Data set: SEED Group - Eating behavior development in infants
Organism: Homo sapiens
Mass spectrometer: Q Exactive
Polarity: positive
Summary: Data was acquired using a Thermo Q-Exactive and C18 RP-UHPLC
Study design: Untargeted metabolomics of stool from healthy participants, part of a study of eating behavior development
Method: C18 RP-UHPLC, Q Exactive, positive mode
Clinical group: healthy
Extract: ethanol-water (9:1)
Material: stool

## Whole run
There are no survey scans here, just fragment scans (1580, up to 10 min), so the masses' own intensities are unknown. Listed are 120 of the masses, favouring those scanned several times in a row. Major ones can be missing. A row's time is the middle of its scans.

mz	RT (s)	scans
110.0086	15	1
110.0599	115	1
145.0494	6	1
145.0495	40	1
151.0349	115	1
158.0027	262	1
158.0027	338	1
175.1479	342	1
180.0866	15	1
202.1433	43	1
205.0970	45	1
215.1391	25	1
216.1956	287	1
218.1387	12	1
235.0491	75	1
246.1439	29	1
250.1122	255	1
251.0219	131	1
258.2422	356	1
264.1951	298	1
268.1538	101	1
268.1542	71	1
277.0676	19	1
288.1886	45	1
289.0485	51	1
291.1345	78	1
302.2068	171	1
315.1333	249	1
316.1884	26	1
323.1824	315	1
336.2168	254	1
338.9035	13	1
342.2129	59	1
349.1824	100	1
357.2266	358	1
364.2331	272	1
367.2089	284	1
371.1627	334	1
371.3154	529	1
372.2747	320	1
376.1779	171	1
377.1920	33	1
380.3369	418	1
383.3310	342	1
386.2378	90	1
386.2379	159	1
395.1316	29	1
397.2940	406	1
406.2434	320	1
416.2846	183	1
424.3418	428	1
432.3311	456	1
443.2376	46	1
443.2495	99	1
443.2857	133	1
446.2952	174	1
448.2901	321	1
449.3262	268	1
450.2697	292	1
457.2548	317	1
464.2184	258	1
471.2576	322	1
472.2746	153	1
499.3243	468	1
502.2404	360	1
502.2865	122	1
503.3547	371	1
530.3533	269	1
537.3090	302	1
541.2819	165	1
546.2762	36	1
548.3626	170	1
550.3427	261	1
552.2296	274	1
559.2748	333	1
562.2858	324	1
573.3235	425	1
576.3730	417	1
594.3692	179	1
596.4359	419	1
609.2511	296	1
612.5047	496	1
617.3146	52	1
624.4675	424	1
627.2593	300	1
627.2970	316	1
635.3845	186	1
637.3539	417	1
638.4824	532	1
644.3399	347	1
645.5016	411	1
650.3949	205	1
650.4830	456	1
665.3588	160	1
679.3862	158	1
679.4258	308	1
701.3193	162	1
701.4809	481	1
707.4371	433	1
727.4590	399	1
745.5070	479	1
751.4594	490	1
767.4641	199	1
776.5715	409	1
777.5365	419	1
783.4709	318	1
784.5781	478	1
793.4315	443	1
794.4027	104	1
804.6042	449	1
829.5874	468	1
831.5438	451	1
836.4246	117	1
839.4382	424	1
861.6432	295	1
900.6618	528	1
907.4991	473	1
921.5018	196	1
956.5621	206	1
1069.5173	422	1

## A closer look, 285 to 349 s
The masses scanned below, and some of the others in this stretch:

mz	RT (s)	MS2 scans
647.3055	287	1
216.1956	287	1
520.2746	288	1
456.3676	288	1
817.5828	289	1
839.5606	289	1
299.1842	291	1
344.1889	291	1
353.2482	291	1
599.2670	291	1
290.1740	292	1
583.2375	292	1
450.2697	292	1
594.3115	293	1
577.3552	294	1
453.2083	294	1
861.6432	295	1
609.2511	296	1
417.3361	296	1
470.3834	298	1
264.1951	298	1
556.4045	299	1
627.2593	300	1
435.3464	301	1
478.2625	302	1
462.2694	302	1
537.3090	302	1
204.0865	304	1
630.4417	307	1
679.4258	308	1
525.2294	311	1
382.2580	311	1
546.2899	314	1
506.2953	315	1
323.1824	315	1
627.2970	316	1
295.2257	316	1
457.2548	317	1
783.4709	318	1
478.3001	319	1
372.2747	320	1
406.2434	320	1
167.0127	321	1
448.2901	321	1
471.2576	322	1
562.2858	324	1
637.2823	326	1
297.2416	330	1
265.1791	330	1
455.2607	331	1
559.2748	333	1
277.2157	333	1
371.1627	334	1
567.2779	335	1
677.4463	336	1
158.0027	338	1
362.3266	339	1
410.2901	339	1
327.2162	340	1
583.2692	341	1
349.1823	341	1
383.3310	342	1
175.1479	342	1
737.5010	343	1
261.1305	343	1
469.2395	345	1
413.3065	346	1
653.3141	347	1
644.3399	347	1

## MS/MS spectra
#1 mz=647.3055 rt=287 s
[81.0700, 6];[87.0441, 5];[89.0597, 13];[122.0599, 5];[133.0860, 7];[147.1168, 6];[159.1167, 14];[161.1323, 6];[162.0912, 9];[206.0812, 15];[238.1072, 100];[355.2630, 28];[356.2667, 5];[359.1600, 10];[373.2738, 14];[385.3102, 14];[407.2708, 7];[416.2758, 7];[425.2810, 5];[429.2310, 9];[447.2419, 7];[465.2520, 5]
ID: Small ions: 161.1323 C12H17+, 159.1167 C12H15+, 147.1168 C11H15+, 89.0597 C4H9O2+, 81.0700 C6H9+.

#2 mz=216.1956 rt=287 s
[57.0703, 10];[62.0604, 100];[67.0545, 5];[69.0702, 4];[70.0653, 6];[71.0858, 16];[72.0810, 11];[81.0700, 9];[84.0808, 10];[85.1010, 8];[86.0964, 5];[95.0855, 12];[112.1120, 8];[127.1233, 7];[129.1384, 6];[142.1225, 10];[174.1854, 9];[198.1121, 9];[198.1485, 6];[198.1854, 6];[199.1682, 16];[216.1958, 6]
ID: Tentatively NAE 10:0, CCCCCCCCCC(=O)NCCO (C12H25NO2, [M+H]+). Estimated probability 0.62.
Structure candidates for C12H25NO2 [M+H]+, most likely first: NAE 10:0, CCCCCCCCCC(=O)NCCO 0.62 | 1-(2-hydroxyethylamino)dec-1-en-2-ol, CCCCCCCCC(O)=CNCCO 0.03 | other 0.35
Annotated peaks: m/z 57.0703 C4H9+ loss of C8H17NO2 | m/z 62.0604 C2H8NO+ loss of C10H18O | m/z 67.0545 C5H7+ | m/z 69.0702 C5H9+ loss of C7H17NO2 | m/z 70.0653 C4H8N+ loss of C8H18O2 | m/z 71.0858 C5H11+ loss of C7H15NO2 | m/z 72.0810 C4H10N+ loss of C8H16O2 | m/z 81.0700 C6H9+ | m/z 84.0808 C5H10N+ loss of C7H16O2 | m/z 85.1010 C6H13+ loss of C6H13NO2 | m/z 86.0964 C5H12N+ loss of C7H14O2 | m/z 95.0855 C7H11+ | m/z 112.1120 C7H14N+ loss of C5H12O2 | m/z 142.1225 C8H16NO+ loss of C4H10O | m/z 174.1854 C10H24NO+ loss of C2H2O | m/z 198.1854 C12H24NO+ loss of H2O | m/z 216.1958 precursor

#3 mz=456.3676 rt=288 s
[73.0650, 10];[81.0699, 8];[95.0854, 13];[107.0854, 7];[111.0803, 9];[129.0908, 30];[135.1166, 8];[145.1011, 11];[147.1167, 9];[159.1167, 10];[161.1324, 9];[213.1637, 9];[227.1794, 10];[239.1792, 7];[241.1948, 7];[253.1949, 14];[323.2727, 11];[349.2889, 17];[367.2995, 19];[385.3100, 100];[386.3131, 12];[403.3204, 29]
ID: Tentatively CC(O)C(O)CCC(C)C1CCC2C3C(O)CC4CC(O)CCC4(C)C3CC(O)C12C or a related isomer (C26H46O5, [M+NH4]+). Estimated probability 0.52.
Structure candidates for C26H46O5 [M+NH4]+, most likely first: CC(O)C(O)CCC(C)C1CCC2C3C(O)CC4CC(O)CCC4(C)C3CC(O)C12C 0.22 | CC(CCC(O)CCO)C1CCC2C3C(O)CC4CC(O)CCC4(C)C3CC(O)C12C 0.13 | other 0.65
Annotated peaks: m/z 73.0650 C4H9O+ | m/z 81.0699 C6H9+ | m/z 95.0854 C7H11+ | m/z 107.0854 C8H11+ | m/z 111.0803 C7H11O+ | m/z 129.0908 C7H13O2+ | m/z 135.1166 C10H15+ | m/z 145.1011 C11H13+ | m/z 147.1167 C11H15+ | m/z 159.1167 C12H15+ | m/z 161.1324 C12H17+ | m/z 213.1637 C16H21+ | m/z 227.1794 C17H23+ | m/z 239.1792 C18H23+ | m/z 241.1948 C18H25+ | m/z 323.2727 C24H35+ | m/z 367.2995 C26H39O+ | m/z 385.3100 C26H41O2+ | m/z 403.3204 C26H43O3+ loss of 2 H2O + NH3

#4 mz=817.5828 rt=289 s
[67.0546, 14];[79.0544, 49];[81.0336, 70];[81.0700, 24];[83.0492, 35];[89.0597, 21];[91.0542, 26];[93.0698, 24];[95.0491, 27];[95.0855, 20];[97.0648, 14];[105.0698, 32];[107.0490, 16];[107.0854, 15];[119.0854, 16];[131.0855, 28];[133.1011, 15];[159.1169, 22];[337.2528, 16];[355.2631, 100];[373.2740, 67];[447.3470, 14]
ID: Tentative composition C48H81O10+. Estimated probability 0.79.
Annotated peaks: m/z 67.0546 C5H7+ | m/z 79.0544 C6H7+ | m/z 81.0336 C5H5O+ | m/z 81.0700 C6H9+ | m/z 83.0492 C5H7O+ | m/z 91.0542 C7H7+ | m/z 93.0698 C7H9+ | m/z 95.0491 C6H7O+ | m/z 95.0855 C7H11+ | m/z 97.0648 C6H9O+ | m/z 105.0698 C8H9+ | m/z 107.0490 C7H7O+ | m/z 107.0854 C8H11+ | m/z 119.0854 C9H11+ | m/z 131.0855 C10H11+ | m/z 159.1169 C12H15+ | m/z 337.2528 C24H33O+ | m/z 355.2631 C24H35O2+ | m/z 373.2740 C24H37O3+ | m/z 447.3470 C28H47O4+

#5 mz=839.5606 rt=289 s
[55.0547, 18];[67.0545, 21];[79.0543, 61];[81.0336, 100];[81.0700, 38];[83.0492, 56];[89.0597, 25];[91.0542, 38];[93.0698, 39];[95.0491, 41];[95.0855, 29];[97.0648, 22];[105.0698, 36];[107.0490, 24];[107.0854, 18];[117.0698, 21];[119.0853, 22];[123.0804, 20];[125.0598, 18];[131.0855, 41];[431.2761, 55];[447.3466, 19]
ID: Tentative composition C48H80NaO10+. This scan alone may not settle the call. Estimated probability 0.83.
Annotated peaks: m/z 55.0547 C4H7+ | m/z 67.0545 C5H7+ | m/z 79.0543 C6H7+ | m/z 81.0336 C5H5O+ | m/z 81.0700 C6H9+ | m/z 83.0492 C5H7O+ | m/z 91.0542 C7H7+ | m/z 93.0698 C7H9+ | m/z 95.0491 C6H7O+ | m/z 95.0855 C7H11+ | m/z 97.0648 C6H9O+ | m/z 105.0698 C8H9+ | m/z 107.0490 C7H7O+ | m/z 107.0854 C8H11+ | m/z 117.0698 C9H9+ | m/z 119.0853 C9H11+ | m/z 123.0804 C8H11O+ | m/z 125.0598 C7H9O2+ | m/z 131.0855 C10H11+ | m/z 431.2761 C24H40NaO5+ | m/z 447.3466 C28H47O4+

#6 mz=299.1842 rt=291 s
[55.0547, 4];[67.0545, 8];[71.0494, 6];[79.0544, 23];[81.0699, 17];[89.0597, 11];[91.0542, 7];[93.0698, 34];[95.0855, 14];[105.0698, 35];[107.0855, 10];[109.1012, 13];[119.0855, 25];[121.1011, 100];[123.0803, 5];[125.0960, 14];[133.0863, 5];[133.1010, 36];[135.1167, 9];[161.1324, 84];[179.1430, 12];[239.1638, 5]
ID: Ion C16H27O5+, likely [M+H]+ of C16H26O5; structure open. Estimated probability 0.75.
Annotated peaks: m/z 55.0547 C4H7+ | m/z 67.0545 C5H7+ | m/z 71.0494 C4H7O+ | m/z 79.0544 C6H7+ | m/z 81.0699 C6H9+ | m/z 89.0597 C4H9O2+ | m/z 91.0542 C7H7+ | m/z 93.0698 C7H9+ | m/z 95.0855 C7H11+ | m/z 105.0698 C8H9+ loss of C8H18O5 | m/z 107.0855 C8H11+ loss of C8H16O5 | m/z 109.1012 C8H13+ loss of C8H14O5 | m/z 119.0855 C9H11+ loss of C7H16O5 | m/z 121.1011 C9H13+ loss of C7H14O5 | m/z 123.0803 C8H11O+ loss of C8H16O4 | m/z 125.0960 C8H13O+ loss of C8H14O4 | m/z 135.1167 C10H15+ loss of C6H12O5 | m/z 161.1324 C12H17+ loss of C4H10O5 | m/z 179.1430 C12H19O+ loss of C4H8O4 | m/z 239.1638 C14H23O3+ loss of C2H4O2

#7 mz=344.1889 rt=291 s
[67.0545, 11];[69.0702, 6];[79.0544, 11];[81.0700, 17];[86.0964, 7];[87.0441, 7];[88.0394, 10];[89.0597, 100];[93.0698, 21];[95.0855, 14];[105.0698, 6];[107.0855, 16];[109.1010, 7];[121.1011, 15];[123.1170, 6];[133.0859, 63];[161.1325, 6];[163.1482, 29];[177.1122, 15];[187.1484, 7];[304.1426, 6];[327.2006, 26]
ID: Tentative composition C17H30NO4S+. Estimated probability 0.63.
Annotated peaks: m/z 67.0545 C5H7+ | m/z 69.0702 C5H9+ | m/z 79.0544 C6H7+ | m/z 81.0700 C6H9+ | m/z 86.0964 C5H12N+ | m/z 87.0441 C4H7O2+ | m/z 88.0394 C3H6NO2+ | m/z 93.0698 C7H9+ | m/z 95.0855 C7H11+ | m/z 105.0698 C8H9+ | m/z 107.0855 C8H11+ | m/z 109.1010 C8H13+ | m/z 121.1011 C9H13+ | m/z 123.1170 C9H15+ | m/z 161.1325 C12H17+ loss of C5H13NO4S | m/z 163.1482 C12H19+ loss of C5H11NO4S | m/z 187.1484 C14H19+

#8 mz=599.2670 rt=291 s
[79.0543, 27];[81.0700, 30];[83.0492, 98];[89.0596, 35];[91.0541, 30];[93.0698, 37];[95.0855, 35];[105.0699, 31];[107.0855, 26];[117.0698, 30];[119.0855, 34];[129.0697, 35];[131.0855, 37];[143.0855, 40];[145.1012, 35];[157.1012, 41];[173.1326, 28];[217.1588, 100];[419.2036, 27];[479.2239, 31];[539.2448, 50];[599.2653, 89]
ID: Ion C27H44NaO13+, likely [M+Na]+ of C27H44O13; structure open. Another ion of the same compound would help confirm this. Estimated probability 0.71.
Annotated peaks: m/z 79.0543 C6H7+ | m/z 81.0700 C6H9+ | m/z 83.0492 C5H7O+ | m/z 89.0596 C4H9O2+ | m/z 91.0541 C7H7+ | m/z 93.0698 C7H9+ | m/z 95.0855 C7H11+ | m/z 105.0699 C8H9+ | m/z 107.0855 C8H11+ | m/z 117.0698 C9H9+ | m/z 119.0855 C9H11+ | m/z 129.0697 C10H9+ | m/z 131.0855 C10H11+ | m/z 143.0855 C11H11+ | m/z 145.1012 C11H13+ | m/z 157.1012 C12H13+ | m/z 173.1326 C13H17+ | m/z 217.1588 C15H21O+ | m/z 419.2036 C21H32NaO7+ loss of C6H12O6 | m/z 479.2239 C23H36NaO9+ loss of C4H8O4 | m/z 539.2448 C25H40NaO11+ loss of C2H4O2 | m/z 599.2653 precursor

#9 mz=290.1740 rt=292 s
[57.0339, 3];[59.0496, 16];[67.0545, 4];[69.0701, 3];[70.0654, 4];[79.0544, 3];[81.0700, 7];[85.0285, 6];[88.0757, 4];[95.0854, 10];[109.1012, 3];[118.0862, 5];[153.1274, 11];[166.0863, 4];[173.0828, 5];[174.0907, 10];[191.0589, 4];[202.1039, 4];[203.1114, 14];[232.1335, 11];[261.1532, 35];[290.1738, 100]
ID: Small ions: 153.1274 C10H17O+, 118.0862 C5H12NO2+, 109.1012 C8H13+, 95.0854 C7H11+, 88.0757 C4H10NO+, 85.0285 C4H5O2+, 81.0700 C6H9+, 79.0544 C6H7+, 70.0654 C4H8N+, 69.0701 C5H9+, 67.0545 C5H7+, 59.0496 C3H7O+, 57.0339 C3H5O+.

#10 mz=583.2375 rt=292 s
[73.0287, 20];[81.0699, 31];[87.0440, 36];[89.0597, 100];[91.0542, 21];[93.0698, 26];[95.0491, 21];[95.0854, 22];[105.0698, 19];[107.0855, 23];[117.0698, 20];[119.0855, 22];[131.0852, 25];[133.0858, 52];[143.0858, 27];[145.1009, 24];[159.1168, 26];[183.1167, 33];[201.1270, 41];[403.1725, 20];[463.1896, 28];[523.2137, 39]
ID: Small ions: 159.1168 C12H15+, 145.1009 C11H13+, 143.0858 C11H11+, 131.0852 C10H11+, 119.0855 C9H11+, 117.0698 C9H9+, 107.0855 C8H11+, 105.0698 C8H9+, 95.0854 C7H11+, 95.0491 C6H7O+, 93.0698 C7H9+, 91.0542 C7H7+, 89.0597 C4H9O2+, 87.0440 C4H7O2+, 81.0699 C6H9+, 73.0287 C3H5O2+.

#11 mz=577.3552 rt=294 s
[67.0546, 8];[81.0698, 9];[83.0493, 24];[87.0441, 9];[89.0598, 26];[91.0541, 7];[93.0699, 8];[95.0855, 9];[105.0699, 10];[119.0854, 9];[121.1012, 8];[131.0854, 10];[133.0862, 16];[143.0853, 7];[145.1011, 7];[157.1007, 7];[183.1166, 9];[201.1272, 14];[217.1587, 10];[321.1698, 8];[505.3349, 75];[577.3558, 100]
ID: Tentative composition C27H54NaO11+. Estimated probability 0.68.
Structure candidates for C27H54O11 [M+Na]+, most likely first: CCCCCCCCOCCOCCOCCOCCOCCOCCOCCOCCOCCC(=O)O 0.43 | other 0.57
Annotated peaks: m/z 67.0546 C5H7+ | m/z 81.0698 C6H9+ | m/z 83.0493 C5H7O+ | m/z 87.0441 C4H7O2+ | m/z 89.0598 C4H9O2+ | m/z 91.0541 C7H7+ | m/z 93.0699 C7H9+ | m/z 95.0855 C7H11+ | m/z 105.0699 C8H9+ | m/z 119.0854 C9H11+ | m/z 121.1012 C9H13+ | m/z 131.0854 C10H11+ | m/z 143.0853 C11H11+ | m/z 145.1011 C11H13+ | m/z 157.1007 C12H13+ | m/z 183.1166 C14H15+ | m/z 201.1272 C14H17O+ | m/z 217.1587 C15H21O+ | m/z 577.3558 precursor

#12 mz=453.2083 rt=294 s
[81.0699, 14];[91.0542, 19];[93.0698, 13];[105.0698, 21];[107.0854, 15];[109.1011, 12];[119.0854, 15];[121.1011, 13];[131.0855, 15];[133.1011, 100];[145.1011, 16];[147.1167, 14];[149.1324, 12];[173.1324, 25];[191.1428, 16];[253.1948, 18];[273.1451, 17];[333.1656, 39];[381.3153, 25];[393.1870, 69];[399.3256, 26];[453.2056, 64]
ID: Neutral losses: C2H4O2 to 393.1870, C6H12O6 to 273.1451. Small ions: 173.1324 C13H17+, 149.1324 C11H17+, 147.1167 C11H15+, 145.1011 C11H13+, 131.0855 C10H11+, 121.1011 C9H13+, 119.0854 C9H11+, 109.1011 C8H13+, 107.0854 C8H11+, 105.0698 C8H9+, 93.0698 C7H9+, 91.0542 C7H7+, 81.0699 C6H9+. Tentative formulas, best first: C21H34NaO9+ 0.16.

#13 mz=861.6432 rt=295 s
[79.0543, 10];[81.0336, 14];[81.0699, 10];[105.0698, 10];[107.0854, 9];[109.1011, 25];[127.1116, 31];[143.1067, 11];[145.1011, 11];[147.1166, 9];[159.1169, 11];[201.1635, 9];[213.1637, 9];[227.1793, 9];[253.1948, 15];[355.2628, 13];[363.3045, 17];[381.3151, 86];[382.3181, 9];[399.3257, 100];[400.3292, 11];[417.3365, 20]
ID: Small ions: 159.1169 C12H15+, 147.1166 C11H15+, 145.1011 C11H13+, 143.1067 C8H15O2+, 127.1116 C8H15O+, 109.1011 C8H13+, 107.0854 C8H11+, 105.0698 C8H9+, 81.0699 C6H9+, 81.0336 C5H5O+, 79.0543 C6H7+.

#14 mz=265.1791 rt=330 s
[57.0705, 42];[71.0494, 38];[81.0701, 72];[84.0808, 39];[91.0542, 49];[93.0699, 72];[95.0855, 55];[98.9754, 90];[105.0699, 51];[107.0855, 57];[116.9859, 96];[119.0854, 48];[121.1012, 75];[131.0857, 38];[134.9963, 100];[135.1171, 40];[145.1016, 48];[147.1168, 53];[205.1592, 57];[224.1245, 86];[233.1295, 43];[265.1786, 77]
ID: Neutral losses: C2H4O2 to 205.1592. Small ions: 147.1168 C11H15+, 145.1016 C11H13+, 135.1171 C10H15+, 131.0857 C10H11+, 121.1012 C9H13+, 119.0854 C9H11+, 107.0855 C8H11+, 105.0699 C8H9+, 95.0855 C7H11+, 93.0699 C7H9+, 91.0542 C7H7+, 84.0808 C5H10N+, 81.0701 C6H9+, 71.0494 C4H7O+, 57.0705 C4H9+.

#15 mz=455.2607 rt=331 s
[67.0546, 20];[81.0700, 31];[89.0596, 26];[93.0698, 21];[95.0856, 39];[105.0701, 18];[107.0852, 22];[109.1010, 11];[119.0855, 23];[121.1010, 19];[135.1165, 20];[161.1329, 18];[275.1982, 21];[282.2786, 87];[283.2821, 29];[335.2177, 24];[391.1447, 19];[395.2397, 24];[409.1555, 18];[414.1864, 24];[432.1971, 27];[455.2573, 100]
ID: Neutral losses: C2H4O2 to 395.2397, C6H12O6 to 275.1982. Small ions: 161.1329 C12H17+, 135.1165 C10H15+, 121.1010 C9H13+, 119.0855 C9H11+, 109.1010 C8H13+, 107.0852 C8H11+, 105.0701 C8H9+, 95.0856 C7H11+, 93.0698 C7H9+, 89.0596 C4H9O2+, 81.0700 C6H9+, 67.0546 C5H7+.

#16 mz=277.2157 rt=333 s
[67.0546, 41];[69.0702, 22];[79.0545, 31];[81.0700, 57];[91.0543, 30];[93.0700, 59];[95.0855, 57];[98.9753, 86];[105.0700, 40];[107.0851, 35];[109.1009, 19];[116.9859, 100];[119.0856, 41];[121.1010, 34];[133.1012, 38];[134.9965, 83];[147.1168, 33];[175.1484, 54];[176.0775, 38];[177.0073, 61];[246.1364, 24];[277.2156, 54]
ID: Small ions: 147.1168 C11H15+, 121.1010 C9H13+, 119.0856 C9H11+, 109.1009 C8H13+, 107.0851 C8H11+, 105.0700 C8H9+, 95.0855 C7H11+, 93.0700 C7H9+, 91.0543 C7H7+, 81.0700 C6H9+, 79.0545 C6H7+, 69.0702 C5H9+, 67.0546 C5H7+.

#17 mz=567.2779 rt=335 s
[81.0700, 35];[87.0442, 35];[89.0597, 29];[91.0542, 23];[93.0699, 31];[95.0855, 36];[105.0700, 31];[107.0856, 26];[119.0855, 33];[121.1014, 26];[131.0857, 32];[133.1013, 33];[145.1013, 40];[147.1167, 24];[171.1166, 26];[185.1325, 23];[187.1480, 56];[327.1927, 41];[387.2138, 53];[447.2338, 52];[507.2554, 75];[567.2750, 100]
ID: Ion C27H44NaO11+, likely [M+Na]+ of C27H44O11; structure open. Another ion of the same compound would help confirm this. Estimated probability 0.88.
Annotated peaks: m/z 81.0700 C6H9+ | m/z 87.0442 C4H7O2+ | m/z 89.0597 C4H9O2+ | m/z 91.0542 C7H7+ | m/z 93.0699 C7H9+ | m/z 95.0855 C7H11+ | m/z 105.0700 C8H9+ | m/z 107.0856 C8H11+ | m/z 119.0855 C9H11+ | m/z 121.1014 C9H13+ | m/z 131.0857 C10H11+ | m/z 145.1013 C11H13+ | m/z 147.1167 C11H15+ | m/z 171.1166 C13H15+ | m/z 185.1325 C14H17+ | m/z 187.1480 C14H19+ | m/z 327.1927 C19H28NaO3+ | m/z 387.2138 C21H32NaO5+ loss of C6H12O6 | m/z 447.2338 C23H36NaO7+ loss of C4H8O4 | m/z 507.2554 C25H40NaO9+ loss of C2H4O2 | m/z 567.2750 precursor

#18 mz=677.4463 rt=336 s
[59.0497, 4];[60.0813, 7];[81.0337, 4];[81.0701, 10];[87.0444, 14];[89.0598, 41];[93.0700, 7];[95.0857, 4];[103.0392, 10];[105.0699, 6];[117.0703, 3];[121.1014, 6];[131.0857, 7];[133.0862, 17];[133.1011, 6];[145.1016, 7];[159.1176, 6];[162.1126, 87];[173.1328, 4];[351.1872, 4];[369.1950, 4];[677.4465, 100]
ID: Tentative composition C33H66NaO12+. Another ion of the same compound would help confirm this. Estimated probability 0.56.
Annotated peaks: m/z 59.0497 C3H7O+ | m/z 81.0337 C5H5O+ | m/z 81.0701 C6H9+ | m/z 87.0444 C4H7O2+ | m/z 89.0598 C4H9O2+ | m/z 93.0700 C7H9+ | m/z 95.0857 C7H11+ | m/z 103.0392 C4H7O3+ | m/z 105.0699 C8H9+ | m/z 117.0703 C9H9+ | m/z 121.1014 C9H13+ | m/z 131.0857 C10H11+ | m/z 145.1016 C11H13+ | m/z 159.1176 C12H15+ | m/z 173.1328 C13H17+ | m/z 677.4465 precursor

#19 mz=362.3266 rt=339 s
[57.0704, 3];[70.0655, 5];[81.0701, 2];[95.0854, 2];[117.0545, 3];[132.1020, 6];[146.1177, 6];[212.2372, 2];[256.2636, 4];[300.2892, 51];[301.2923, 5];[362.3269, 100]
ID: Tentatively CCCCCCCCCCCCN(CCOCCO)CCOCCO or a related isomer (C20H43NO4, [M+H]+). Estimated probability 0.62. Class: Organonitrogen compounds.
Annotated peaks: m/z 57.0704 C4H9+ | m/z 70.0655 C4H8N+ | m/z 81.0701 C6H9+ | m/z 117.0545 C5H9O3+ | m/z 132.1020 C6H14NO2+ | m/z 146.1177 C7H16NO2+ | m/z 256.2636 C16H34NO+ loss of C4H10O3 | m/z 300.2892 C18H38NO2+ loss of C2H6O2 | m/z 362.3269 precursor

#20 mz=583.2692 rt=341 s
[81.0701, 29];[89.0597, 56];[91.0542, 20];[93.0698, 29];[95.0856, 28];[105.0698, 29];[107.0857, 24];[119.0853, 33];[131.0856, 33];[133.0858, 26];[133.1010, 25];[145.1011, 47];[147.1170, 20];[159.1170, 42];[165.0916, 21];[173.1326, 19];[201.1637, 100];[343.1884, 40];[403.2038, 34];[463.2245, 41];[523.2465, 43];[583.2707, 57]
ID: Tentative composition C27H44NaO12+. Another ion of the same compound would help confirm this. Estimated probability 0.66.
Annotated peaks: m/z 81.0701 C6H9+ | m/z 89.0597 C4H9O2+ | m/z 91.0542 C7H7+ | m/z 93.0698 C7H9+ | m/z 95.0856 C7H11+ | m/z 105.0698 C8H9+ | m/z 107.0857 C8H11+ | m/z 119.0853 C9H11+ | m/z 131.0856 C10H11+ | m/z 145.1011 C11H13+ | m/z 147.1170 C11H15+ | m/z 159.1170 C12H15+ | m/z 165.0916 C10H13O2+ | m/z 173.1326 C13H17+ | m/z 201.1637 C15H21+ | m/z 343.1884 C19H28NaO4+ | m/z 583.2707 precursor

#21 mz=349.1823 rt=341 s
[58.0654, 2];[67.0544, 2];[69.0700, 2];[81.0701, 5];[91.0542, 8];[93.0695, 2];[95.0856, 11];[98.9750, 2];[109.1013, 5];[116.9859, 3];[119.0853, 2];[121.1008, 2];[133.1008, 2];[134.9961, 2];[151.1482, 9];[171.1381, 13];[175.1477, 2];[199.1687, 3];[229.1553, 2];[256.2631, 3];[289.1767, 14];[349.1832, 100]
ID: The ion is C14H30NaO8+. Another ion of the same compound would help confirm this. Estimated probability 0.94.
Annotated peaks: m/z 67.0544 C5H7+ | m/z 69.0700 C5H9+ | m/z 81.0701 C6H9+ | m/z 91.0542 C7H7+ | m/z 93.0695 C7H9+ | m/z 95.0856 C7H11+ | m/z 109.1013 C8H13+ | m/z 119.0853 C9H11+ | m/z 121.1008 C9H13+ | m/z 151.1482 C11H19+ | m/z 171.1381 C10H19O2+ | m/z 175.1477 C13H19+ | m/z 199.1687 C12H23O2+ | m/z 349.1832 precursor

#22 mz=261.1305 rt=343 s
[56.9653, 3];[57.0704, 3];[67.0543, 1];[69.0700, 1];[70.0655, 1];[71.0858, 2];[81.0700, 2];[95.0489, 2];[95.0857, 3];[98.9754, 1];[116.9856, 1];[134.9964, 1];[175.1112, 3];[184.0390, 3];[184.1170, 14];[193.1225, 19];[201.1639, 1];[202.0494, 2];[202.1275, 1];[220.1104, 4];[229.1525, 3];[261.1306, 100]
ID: The ion is C10H22NaO6+. Another ion of the same compound would help confirm this.

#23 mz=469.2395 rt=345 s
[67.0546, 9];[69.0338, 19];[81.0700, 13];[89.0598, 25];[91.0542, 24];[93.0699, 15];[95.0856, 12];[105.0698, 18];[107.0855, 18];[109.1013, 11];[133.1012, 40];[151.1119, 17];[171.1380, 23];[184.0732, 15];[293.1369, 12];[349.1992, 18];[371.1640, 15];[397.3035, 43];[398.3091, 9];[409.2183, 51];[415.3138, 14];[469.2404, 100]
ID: Tentative composition C22H38NaO9+. Another ion of the same compound would help confirm this. Estimated probability 0.56.
Annotated peaks: m/z 67.0546 C5H7+ | m/z 69.0338 C4H5O+ | m/z 81.0700 C6H9+ | m/z 89.0598 C4H9O2+ | m/z 91.0542 C7H7+ | m/z 93.0699 C7H9+ | m/z 95.0856 C7H11+ | m/z 105.0698 C8H9+ | m/z 107.0855 C8H11+ | m/z 109.1013 C8H13+ | m/z 151.1119 C10H15O+ | m/z 171.1380 C10H19O2+ | m/z 293.1369 C14H22NaO5+ loss of C8H16O4 | m/z 409.2183 C20H34NaO7+ loss of C2H4O2 | m/z 469.2404 precursor

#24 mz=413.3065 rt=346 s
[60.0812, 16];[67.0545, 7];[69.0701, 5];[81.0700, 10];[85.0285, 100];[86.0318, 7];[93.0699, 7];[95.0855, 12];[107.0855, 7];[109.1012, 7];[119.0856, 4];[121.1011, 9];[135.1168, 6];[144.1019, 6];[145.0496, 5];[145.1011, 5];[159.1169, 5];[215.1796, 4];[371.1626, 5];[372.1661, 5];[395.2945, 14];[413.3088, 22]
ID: Tentative composition C27H41O3+. This scan alone may not settle the call. Estimated probability 0.64.
Annotated peaks: m/z 67.0545 C5H7+ | m/z 69.0701 C5H9+ | m/z 81.0700 C6H9+ | m/z 85.0285 C4H5O2+ | m/z 93.0699 C7H9+ | m/z 95.0855 C7H11+ | m/z 107.0855 C8H11+ | m/z 109.1012 C8H13+ | m/z 119.0856 C9H11+ | m/z 121.1011 C9H13+ | m/z 135.1168 C10H15+ | m/z 145.1011 C11H13+ | m/z 159.1169 C12H15+ | m/z 215.1796 C16H23+ loss of C11H18O3 | m/z 395.2945 C27H39O2+ loss of H2O | m/z 413.3088 precursor

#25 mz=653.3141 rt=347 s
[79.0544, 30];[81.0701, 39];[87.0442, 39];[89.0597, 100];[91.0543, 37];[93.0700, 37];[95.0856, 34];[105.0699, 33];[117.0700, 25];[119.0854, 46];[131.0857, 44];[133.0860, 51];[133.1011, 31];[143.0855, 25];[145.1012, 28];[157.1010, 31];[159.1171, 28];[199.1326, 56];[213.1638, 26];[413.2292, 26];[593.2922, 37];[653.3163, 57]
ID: Neutral losses: C2H4O2 to 593.2922. Small ions: 159.1171 C12H15+, 157.1010 C12H13+, 145.1012 C11H13+, 143.0855 C11H11+, 131.0857 C10H11+, 119.0854 C9H11+, 117.0700 C9H9+, 105.0699 C8H9+, 95.0856 C7H11+, 93.0700 C7H9+, 91.0543 C7H7+, 89.0597 C4H9O2+, 87.0442 C4H7O2+, 81.0701 C6H9+, 79.0544 C6H7+. Tentative formulas, best first: C31H50NaO13+ 0.27.

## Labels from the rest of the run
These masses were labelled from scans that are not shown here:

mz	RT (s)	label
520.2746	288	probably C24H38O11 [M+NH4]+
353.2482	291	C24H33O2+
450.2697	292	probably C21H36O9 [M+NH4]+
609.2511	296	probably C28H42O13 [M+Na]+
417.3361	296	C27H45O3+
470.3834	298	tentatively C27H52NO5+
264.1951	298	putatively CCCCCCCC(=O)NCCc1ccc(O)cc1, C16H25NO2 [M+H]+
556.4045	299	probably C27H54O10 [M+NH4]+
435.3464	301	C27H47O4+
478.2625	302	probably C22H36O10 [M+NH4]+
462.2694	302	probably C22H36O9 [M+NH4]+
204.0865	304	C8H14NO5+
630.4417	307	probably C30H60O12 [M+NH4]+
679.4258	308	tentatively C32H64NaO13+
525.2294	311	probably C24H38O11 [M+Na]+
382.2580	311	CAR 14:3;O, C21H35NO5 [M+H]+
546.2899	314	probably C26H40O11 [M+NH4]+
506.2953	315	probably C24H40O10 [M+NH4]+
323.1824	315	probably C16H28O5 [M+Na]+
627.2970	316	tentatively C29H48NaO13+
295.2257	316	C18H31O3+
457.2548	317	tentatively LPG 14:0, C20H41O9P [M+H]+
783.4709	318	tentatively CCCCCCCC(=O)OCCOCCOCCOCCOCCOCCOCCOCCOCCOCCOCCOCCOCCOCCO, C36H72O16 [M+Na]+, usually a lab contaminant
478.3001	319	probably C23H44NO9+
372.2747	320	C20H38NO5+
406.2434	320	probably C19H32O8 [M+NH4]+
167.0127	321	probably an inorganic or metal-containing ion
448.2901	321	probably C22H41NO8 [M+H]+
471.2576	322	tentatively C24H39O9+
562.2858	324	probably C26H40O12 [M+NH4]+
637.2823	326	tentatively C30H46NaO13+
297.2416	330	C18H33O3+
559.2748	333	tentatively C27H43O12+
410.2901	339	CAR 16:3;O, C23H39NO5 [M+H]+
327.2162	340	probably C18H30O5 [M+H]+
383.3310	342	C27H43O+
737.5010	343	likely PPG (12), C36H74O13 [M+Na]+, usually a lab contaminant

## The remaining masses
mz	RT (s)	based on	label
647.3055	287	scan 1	no label
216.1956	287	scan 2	tentatively NAE 10:0, C12H25NO2 [M+H]+
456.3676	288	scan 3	tentatively CC(O)C(O)CCC(C)C1CCC2C3C(O)CC4CC(O)CCC4(C)C3CC(O)C12C or an isomer, C26H46O5 [M+NH4]+
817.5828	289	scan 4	tentatively C48H81O10+
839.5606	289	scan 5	tentatively C48H80NaO10+
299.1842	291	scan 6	probably C16H26O5 [M+H]+
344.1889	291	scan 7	tentatively C17H30NO4S+
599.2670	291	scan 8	probably C27H44O13 [M+Na]+
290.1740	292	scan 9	no label
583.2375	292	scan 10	no label
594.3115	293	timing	probably [M+NH4]+ of the molecule that gives 599.2670 (C27H44O13)
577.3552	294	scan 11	tentatively C27H54NaO11+
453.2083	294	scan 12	no label
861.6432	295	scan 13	no label
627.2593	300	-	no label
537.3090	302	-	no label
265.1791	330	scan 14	no label
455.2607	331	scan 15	no label
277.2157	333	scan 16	no label
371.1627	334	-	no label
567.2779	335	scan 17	probably C27H44O11 [M+Na]+
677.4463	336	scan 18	tentatively C33H66NaO12+
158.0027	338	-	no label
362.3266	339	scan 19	tentatively CCCCCCCCCCCCN(CCOCCO)CCOCCO or an isomer, C20H43NO4 [M+H]+, usually a lab contaminant
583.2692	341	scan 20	tentatively C27H44NaO12+
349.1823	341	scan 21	probably C14H30NaO8+
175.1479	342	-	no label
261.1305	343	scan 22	probably C10H22NaO6+
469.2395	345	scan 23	tentatively C22H38NaO9+
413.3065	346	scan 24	tentatively C27H41O3+
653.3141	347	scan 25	no label
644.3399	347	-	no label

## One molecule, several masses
- At 291 s, 2 masses probably come from one molecule, C27H44O13: 599.2670 [M+Na]+ and 594.3115 [M+NH4]+.